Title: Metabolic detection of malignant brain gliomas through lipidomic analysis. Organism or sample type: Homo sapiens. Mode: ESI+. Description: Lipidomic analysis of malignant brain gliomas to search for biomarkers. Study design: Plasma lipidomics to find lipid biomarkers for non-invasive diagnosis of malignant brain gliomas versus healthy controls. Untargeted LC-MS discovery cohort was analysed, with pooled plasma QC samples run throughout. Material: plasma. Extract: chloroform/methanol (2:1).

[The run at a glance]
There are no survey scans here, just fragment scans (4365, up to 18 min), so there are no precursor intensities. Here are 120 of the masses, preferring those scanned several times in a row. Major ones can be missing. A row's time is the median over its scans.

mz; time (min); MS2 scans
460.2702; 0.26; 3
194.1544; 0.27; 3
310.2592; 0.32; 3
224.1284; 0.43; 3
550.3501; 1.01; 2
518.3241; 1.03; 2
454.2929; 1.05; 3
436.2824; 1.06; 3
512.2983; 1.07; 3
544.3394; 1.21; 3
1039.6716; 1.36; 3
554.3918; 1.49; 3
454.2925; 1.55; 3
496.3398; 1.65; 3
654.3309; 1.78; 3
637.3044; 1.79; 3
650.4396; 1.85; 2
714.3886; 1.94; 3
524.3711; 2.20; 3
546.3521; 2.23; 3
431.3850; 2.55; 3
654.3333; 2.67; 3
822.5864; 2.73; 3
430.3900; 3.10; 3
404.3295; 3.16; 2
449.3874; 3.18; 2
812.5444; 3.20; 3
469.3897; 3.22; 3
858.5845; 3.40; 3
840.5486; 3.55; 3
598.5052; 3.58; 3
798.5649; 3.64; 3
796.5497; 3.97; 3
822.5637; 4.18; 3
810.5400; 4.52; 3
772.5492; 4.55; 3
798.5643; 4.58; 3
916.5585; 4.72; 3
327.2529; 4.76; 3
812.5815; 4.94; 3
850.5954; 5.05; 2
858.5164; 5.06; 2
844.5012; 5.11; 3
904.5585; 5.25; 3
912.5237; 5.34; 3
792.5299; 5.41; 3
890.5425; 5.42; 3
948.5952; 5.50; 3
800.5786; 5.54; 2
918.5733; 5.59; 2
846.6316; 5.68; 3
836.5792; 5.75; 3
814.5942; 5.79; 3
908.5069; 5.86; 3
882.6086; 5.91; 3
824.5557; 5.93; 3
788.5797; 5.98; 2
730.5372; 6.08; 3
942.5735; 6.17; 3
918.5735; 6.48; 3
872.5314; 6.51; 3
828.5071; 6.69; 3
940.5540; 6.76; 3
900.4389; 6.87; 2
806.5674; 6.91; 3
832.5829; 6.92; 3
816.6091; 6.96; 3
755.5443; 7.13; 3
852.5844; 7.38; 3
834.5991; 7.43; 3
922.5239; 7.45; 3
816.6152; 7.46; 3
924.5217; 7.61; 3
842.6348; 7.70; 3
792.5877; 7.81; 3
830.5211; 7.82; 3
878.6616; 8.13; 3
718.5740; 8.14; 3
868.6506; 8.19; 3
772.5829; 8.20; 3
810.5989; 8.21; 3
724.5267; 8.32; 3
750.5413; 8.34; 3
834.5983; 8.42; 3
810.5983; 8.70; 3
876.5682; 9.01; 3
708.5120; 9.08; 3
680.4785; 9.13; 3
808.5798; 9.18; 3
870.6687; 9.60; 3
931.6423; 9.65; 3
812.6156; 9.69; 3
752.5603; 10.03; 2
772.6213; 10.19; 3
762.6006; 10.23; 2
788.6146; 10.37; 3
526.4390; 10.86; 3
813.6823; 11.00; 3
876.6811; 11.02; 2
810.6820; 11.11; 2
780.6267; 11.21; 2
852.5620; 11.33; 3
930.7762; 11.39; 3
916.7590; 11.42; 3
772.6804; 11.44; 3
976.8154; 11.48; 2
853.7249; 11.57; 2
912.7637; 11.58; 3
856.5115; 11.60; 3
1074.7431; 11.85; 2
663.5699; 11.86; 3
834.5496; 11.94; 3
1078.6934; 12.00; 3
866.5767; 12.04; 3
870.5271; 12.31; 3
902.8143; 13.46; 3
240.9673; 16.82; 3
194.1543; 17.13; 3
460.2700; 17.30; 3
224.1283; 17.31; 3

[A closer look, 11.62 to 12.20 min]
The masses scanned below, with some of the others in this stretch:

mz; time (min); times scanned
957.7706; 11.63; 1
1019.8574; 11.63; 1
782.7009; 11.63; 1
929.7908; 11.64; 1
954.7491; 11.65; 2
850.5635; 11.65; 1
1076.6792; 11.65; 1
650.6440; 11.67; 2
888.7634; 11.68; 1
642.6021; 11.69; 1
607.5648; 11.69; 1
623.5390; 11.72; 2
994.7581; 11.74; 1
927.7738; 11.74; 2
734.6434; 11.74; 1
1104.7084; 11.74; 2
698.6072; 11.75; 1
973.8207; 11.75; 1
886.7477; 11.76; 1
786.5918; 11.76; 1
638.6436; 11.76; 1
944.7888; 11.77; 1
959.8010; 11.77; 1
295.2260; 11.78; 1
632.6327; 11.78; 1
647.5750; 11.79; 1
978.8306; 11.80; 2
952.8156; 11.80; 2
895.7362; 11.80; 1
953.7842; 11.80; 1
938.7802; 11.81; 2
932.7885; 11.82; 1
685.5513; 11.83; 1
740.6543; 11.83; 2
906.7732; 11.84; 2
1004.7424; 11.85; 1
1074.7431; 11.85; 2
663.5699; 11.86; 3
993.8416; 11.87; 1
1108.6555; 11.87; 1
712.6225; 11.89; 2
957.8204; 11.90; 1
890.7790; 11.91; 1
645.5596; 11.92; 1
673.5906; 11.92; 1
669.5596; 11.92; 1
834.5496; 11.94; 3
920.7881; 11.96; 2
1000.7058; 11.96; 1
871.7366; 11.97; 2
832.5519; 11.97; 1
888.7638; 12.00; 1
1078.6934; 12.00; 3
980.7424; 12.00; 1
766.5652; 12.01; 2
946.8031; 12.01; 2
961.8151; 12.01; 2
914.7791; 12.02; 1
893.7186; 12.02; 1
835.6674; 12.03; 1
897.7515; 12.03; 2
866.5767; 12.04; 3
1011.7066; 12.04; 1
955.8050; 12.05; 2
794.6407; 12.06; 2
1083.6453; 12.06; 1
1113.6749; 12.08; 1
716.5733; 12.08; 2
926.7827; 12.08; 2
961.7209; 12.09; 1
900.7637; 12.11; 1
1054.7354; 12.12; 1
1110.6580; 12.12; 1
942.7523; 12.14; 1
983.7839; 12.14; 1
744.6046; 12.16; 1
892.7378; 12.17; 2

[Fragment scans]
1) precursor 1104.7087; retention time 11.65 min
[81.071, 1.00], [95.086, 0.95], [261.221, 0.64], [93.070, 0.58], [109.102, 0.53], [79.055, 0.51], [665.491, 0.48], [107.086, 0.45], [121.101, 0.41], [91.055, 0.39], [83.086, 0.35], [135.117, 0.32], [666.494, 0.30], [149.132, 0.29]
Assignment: Small ions: 109.102 C8H13+, 95.086 C7H11+, 93.070 C7H9+, 81.071 C6H9+, 79.055 C6H7+. Formula: undetermined. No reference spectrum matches.

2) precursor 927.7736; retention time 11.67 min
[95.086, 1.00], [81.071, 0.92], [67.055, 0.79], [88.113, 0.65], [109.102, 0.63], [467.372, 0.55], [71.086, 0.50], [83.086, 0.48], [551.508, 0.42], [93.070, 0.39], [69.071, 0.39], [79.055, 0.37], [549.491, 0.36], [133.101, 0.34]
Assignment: Best ion formula, uncertain: C57H103N2O7+. Another ion of the same compound would help confirm this.

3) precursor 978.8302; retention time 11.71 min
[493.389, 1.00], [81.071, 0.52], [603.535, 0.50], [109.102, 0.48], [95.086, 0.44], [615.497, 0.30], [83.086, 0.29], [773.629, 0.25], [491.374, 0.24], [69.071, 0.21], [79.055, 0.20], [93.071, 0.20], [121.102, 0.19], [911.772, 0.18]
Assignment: Small ions: 109.102 C8H13+, 95.086 C7H11+, 83.086 C6H11+, 81.071 C6H9+, 69.071 C5H9+. Formula: undetermined. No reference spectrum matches.

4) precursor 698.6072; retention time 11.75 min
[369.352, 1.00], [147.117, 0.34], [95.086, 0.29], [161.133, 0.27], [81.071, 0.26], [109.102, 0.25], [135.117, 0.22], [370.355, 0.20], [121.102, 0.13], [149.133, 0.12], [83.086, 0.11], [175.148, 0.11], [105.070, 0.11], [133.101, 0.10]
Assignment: Fragment formulas: 369.352 C27H45+, 147.117 C11H15+, 95.086 C7H11+. Ion C45H80NO4+, likely [M+NH4]+ of C45H76O4; structure open.

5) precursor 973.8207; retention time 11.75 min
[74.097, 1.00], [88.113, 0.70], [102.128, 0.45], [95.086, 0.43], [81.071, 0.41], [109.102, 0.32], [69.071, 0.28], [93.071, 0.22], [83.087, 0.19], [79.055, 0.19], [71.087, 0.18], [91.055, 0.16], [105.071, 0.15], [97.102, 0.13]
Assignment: Small ions: 102.128 C6H16N+, 95.086 C7H11+, 88.113 C5H14N+, 81.071 C6H9+, 74.097 C4H12N+. Formula: undetermined. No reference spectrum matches.

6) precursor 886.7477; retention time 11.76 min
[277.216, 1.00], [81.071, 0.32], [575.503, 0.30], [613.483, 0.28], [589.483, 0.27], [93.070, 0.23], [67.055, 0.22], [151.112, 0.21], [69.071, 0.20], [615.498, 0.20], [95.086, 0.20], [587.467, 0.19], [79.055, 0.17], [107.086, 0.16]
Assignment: Assigned ions: 613.483 C39H65O5+, 575.503 C37H67O4+, 277.216 C18H29O2+, 81.071 C6H9+. Best ion formula, uncertain: C55H100NO7+.

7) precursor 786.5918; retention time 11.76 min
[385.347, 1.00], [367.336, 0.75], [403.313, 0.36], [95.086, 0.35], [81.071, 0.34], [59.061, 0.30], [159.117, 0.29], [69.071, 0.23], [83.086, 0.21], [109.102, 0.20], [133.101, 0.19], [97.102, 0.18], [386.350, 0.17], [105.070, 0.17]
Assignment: Small ions: 95.086 C7H11+, 83.086 C6H11+, 81.071 C6H9+, 69.071 C5H9+, 59.061 C2H7N2+. Formula: undetermined. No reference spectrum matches.

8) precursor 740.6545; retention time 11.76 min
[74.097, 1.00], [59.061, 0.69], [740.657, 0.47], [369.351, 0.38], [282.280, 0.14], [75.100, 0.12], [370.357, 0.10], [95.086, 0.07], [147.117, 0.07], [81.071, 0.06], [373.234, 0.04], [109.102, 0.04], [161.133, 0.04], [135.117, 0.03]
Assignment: Best ion formula, uncertain: C48H86NO4+. This scan alone may not settle the call.

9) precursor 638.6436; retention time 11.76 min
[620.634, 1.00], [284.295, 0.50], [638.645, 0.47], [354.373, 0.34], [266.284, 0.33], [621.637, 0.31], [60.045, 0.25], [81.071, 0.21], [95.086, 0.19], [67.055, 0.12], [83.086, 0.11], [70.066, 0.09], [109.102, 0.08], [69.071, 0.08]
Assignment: Neutral losses: H2O to 620.634. Tentatively the lipid Cer 41:0;O2 (C41H83NO3, [M+H]+).

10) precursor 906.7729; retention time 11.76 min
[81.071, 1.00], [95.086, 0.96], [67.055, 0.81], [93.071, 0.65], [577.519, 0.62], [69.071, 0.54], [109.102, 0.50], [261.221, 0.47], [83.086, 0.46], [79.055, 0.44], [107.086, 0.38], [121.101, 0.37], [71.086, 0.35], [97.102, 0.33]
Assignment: Assigned product ions: 577.519 C37H69O4+, 95.086 C7H11+, 93.071 C7H9+, 81.071 C6H9+, 69.071 C5H9+, 67.055 C5H7+. Best ion formula, uncertain: C55H104NO8+.

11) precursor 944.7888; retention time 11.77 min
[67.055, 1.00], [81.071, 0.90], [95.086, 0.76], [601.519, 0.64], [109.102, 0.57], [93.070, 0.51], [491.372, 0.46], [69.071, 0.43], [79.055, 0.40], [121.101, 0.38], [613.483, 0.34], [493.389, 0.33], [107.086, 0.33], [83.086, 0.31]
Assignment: Small ions: 109.102 C8H13+, 95.086 C7H11+, 93.070 C7H9+, 81.071 C6H9+, 67.055 C5H7+. Formula: undetermined. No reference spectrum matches.

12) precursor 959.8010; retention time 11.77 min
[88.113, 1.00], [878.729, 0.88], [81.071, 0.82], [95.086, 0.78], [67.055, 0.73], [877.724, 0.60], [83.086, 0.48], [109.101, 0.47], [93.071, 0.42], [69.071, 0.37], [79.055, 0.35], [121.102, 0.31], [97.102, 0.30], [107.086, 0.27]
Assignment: Best ion formula, uncertain: C58H107N2O8+. Another ion of the same compound would help confirm this.

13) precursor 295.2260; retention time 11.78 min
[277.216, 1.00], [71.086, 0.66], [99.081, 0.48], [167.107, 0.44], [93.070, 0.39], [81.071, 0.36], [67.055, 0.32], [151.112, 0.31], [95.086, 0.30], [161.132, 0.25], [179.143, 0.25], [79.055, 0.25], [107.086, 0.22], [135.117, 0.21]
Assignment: Neutral losses: H2O to 277.216. Fragments: 277.216 C18H29O2+, 167.107 C10H15O2+, 99.081 C6H11O+, 93.070 C7H9+, 81.071 C6H9+, 71.086 C5H11+. Ion C18H31O3+, likely [M+H]+ of C18H30O3; structure open.

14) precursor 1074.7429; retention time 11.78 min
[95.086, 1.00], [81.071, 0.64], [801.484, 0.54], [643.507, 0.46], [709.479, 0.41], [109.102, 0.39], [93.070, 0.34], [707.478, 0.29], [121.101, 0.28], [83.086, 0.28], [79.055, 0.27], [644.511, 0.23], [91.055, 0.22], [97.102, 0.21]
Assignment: Small ions: 121.101 C9H13+, 109.102 C8H13+, 95.086 C7H11+, 93.070 C7H9+, 81.071 C6H9+. Formula: undetermined. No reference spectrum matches.

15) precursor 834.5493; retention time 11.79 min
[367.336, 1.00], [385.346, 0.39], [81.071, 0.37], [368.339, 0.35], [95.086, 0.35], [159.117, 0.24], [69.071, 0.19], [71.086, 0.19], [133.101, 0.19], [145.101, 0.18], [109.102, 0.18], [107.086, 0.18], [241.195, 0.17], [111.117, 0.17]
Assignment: Small ions: 133.101 C10H13+, 95.086 C7H11+, 81.071 C6H9+, 71.086 C5H11+, 69.071 C5H9+. Formula: undetermined. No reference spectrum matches.

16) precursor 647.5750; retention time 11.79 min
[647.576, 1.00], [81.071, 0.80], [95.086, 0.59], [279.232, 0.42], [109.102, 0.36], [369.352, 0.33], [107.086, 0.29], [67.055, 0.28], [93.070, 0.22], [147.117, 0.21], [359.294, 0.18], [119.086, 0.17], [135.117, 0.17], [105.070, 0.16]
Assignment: Tentatively the lipid CE 18:3 (C45H74O2, [M+H]+).

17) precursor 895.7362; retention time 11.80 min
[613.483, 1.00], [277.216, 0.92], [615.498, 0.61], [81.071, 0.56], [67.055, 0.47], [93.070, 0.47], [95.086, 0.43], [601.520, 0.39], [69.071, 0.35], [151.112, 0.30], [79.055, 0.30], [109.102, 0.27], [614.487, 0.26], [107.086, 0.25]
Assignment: Peaks explained: 93.070 C7H9+, 81.071 C6H9+, 67.055 C5H7+. Best ion formula, uncertain: C55H100NaO7+.

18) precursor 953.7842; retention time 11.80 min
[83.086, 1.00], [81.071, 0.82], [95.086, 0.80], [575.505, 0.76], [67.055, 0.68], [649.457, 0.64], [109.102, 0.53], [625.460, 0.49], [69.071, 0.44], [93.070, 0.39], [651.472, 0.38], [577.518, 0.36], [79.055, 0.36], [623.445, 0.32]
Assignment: Best ion formula, uncertain: C59H105N2O7+. Another ion of the same compound would help confirm this.

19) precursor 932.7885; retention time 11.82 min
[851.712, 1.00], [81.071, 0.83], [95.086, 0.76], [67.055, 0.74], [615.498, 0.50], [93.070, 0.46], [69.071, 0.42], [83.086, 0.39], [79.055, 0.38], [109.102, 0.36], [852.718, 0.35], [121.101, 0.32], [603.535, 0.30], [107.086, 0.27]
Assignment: Best ion formula, uncertain: C57H106NO8+.

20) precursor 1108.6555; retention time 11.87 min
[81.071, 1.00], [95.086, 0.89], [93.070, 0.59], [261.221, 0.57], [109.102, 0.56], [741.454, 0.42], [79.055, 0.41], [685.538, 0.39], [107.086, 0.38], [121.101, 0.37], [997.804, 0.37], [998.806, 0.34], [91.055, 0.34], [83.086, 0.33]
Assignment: Small ions: 109.102 C8H13+, 95.086 C7H11+, 93.070 C7H9+, 81.071 C6H9+, 79.055 C6H7+. Formula: undetermined. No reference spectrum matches.

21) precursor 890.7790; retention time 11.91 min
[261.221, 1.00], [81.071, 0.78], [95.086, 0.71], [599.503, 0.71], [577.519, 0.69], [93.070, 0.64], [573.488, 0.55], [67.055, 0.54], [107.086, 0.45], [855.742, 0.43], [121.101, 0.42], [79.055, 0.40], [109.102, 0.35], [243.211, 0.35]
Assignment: Fragments: 577.519 C37H69O4+, 573.488 C37H65O4+, 261.221 C18H29O+, 95.086 C7H11+, 93.070 C7H9+, 81.071 C6H9+. The ion is C55H104NO7+.

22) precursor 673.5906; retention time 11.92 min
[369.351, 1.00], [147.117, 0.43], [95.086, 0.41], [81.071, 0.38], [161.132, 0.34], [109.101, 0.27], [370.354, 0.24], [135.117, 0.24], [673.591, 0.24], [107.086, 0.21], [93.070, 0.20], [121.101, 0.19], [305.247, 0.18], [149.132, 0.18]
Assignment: The ion is C42H82KO3+. Another ion of the same compound would help confirm this.

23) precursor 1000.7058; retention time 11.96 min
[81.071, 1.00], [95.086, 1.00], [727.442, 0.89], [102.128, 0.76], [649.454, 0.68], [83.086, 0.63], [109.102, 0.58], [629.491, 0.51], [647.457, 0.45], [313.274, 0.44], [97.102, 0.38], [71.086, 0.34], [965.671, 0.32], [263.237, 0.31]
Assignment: Neutral losses: H2O + NH3 to 965.671. Small ions: 109.102 C8H13+, 102.128 C6H16N+, 95.086 C7H11+, 83.086 C6H11+, 81.071 C6H9+. Formula: undetermined. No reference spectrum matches.

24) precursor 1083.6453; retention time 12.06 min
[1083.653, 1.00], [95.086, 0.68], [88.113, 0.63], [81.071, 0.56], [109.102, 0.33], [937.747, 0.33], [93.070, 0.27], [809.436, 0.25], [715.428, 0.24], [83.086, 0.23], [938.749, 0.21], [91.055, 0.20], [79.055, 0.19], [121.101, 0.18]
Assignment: Small ions: 109.102 C8H13+, 95.086 C7H11+, 93.070 C7H9+, 88.113 C5H14N+, 81.071 C6H9+. Formula: undetermined. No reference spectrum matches.

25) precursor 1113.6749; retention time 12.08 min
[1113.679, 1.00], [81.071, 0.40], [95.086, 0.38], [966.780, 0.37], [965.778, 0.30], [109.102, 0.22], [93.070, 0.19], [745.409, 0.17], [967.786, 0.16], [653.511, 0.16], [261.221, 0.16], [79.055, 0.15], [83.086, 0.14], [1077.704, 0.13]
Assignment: Neutral losses: HCl to 1077.704. Small ions: 109.102 C8H13+, 95.086 C7H11+, 93.070 C7H9+, 81.071 C6H9+, 79.055 C6H7+. Formula: undetermined. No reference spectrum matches.

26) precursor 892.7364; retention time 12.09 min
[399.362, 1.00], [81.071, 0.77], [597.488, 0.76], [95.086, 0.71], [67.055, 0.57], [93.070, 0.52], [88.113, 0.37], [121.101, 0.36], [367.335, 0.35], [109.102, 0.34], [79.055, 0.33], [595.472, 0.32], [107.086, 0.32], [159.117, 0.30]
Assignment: Fragment formulas: 597.488 C39H65O4+, 399.362 C28H47O+, 95.086 C7H11+, 93.070 C7H9+, 81.071 C6H9+, 67.055 C5H7+. The ion is C57H98NO6+. Class: Glycerolipids.

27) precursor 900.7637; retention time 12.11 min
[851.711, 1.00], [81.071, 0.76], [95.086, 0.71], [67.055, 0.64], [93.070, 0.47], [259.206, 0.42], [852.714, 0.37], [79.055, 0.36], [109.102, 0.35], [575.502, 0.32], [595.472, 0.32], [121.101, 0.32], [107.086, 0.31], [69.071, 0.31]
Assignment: The ion is C56H102NO7+.

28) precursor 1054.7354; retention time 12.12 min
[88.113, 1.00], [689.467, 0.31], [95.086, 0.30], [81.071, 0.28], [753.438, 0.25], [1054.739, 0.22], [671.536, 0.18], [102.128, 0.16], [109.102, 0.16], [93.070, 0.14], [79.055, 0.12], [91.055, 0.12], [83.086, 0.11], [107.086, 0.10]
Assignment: Small ions: 109.102 C8H13+, 102.128 C6H16N+, 95.086 C7H11+, 88.113 C5H14N+, 81.071 C6H9+. Formula: undetermined. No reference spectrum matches.

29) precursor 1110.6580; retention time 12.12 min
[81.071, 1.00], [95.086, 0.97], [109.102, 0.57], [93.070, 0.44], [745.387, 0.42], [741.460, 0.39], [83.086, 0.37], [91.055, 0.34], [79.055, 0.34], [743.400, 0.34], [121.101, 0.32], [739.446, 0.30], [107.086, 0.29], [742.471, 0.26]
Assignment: Small ions: 109.102 C8H13+, 95.086 C7H11+, 93.070 C7H9+, 83.086 C6H11+, 81.071 C6H9+. Formula: undetermined. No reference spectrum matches.

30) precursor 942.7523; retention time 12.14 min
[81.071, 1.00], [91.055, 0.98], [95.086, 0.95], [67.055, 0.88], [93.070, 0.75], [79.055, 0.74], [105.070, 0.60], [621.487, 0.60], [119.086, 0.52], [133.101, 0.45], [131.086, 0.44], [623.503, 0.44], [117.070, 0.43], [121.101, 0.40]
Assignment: Peaks explained: 95.086 C7H11+, 91.055 C7H7+, 81.071 C6H9+. The ion is C61H100NO6+.

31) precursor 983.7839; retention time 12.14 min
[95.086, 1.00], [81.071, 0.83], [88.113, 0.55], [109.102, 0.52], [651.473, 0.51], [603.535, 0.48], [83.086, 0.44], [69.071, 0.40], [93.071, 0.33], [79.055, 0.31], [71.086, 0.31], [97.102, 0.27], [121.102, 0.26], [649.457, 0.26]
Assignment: The ion is C63H103N2O6+. Another ion of the same compound would help confirm this.

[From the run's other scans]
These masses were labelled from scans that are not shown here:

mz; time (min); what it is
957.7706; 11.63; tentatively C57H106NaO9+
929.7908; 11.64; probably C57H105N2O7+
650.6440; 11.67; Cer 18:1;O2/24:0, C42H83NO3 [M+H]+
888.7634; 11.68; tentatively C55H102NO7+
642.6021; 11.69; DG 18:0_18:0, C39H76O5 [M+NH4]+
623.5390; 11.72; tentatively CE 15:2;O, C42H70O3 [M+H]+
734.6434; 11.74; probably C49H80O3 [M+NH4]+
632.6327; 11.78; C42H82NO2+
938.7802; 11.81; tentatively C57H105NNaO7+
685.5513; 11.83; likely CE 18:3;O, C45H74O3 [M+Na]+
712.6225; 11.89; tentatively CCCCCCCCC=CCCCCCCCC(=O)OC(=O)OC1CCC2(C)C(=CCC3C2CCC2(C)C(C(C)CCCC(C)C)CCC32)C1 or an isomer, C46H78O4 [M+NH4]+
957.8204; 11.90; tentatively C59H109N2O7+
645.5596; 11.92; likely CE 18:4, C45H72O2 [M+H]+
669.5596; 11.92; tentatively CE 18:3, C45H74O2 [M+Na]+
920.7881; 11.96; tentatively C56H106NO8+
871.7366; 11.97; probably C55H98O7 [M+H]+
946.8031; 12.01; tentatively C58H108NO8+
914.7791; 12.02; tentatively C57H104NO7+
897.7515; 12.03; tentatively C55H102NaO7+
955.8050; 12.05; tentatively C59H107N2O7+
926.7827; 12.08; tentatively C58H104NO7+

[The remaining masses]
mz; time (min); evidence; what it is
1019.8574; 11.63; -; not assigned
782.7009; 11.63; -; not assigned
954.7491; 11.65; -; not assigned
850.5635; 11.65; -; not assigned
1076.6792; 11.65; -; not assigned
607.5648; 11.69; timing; probably [M+H-H2O]+ of the molecule that gives 642.6021 (DG 18:0_18:0)
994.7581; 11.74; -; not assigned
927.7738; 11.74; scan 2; tentatively C57H103N2O7+
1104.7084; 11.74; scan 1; not assigned
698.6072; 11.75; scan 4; probably C45H76O4 [M+NH4]+
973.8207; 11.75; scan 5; not assigned
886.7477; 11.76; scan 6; tentatively C55H100NO7+
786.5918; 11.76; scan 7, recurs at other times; not assigned (perhaps background, or a peak's tail)
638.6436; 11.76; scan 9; tentatively Cer 41:0;O2, C41H83NO3 [M+H]+
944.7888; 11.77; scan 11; not assigned
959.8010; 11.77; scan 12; tentatively C58H107N2O8+
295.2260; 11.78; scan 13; probably C18H30O3 [M+H]+
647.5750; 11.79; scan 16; tentatively CE 18:3, C45H74O2 [M+H]+
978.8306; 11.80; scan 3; not assigned
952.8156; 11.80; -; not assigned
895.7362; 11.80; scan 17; tentatively C55H100NaO7+
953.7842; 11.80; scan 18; tentatively C59H105N2O7+
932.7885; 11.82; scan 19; tentatively C57H106NO8+
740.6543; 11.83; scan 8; tentatively C48H86NO4+
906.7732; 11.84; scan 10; tentatively C55H104NO8+
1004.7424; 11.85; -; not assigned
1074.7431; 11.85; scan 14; not assigned
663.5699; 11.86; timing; probably [M+H]+ of the molecule that gives 685.5513 (likely CE 18:3;O)
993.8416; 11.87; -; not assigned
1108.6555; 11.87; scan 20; not assigned
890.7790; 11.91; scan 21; C55H104NO7+
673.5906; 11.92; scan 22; probably C42H82KO3+
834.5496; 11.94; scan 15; not assigned
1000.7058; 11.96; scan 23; not assigned
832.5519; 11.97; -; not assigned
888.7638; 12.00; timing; probably [M+NH4]+ of the molecule that gives 871.7366 (C55H98O7)
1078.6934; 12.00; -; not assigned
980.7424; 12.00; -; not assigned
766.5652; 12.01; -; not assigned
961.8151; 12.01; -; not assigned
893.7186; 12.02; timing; probably [M+Na]+ of the molecule that gives 871.7366 (C55H98O7)
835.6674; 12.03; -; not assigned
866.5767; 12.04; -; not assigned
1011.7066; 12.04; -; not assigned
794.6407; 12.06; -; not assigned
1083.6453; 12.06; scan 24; not assigned
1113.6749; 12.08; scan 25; not assigned
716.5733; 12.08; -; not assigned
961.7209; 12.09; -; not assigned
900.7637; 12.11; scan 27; C56H102NO7+
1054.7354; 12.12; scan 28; not assigned
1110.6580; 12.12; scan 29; not assigned
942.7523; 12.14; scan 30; C61H100NO6+
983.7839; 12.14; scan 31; probably C63H103N2O6+
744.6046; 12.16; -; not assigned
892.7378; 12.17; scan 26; C57H98NO6+

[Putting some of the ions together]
- At 11.69 min, 2 masses probably come from one molecule, DG 18:0_18:0 (C39H76O5): 642.6021 [M+NH4]+ and 607.5648 [M+H-H2O]+.
- At 11.83 min, 2 masses probably come from one molecule, likely CE 18:3;O (C45H74O3): 685.5513 [M+Na]+ and 663.5699 [M+H]+.
- At 11.97 min, 3 masses probably come from one molecule, C55H98O7: 871.7366 [M+H]+, 893.7186 [M+Na]+ and 888.7638 [M+NH4]+.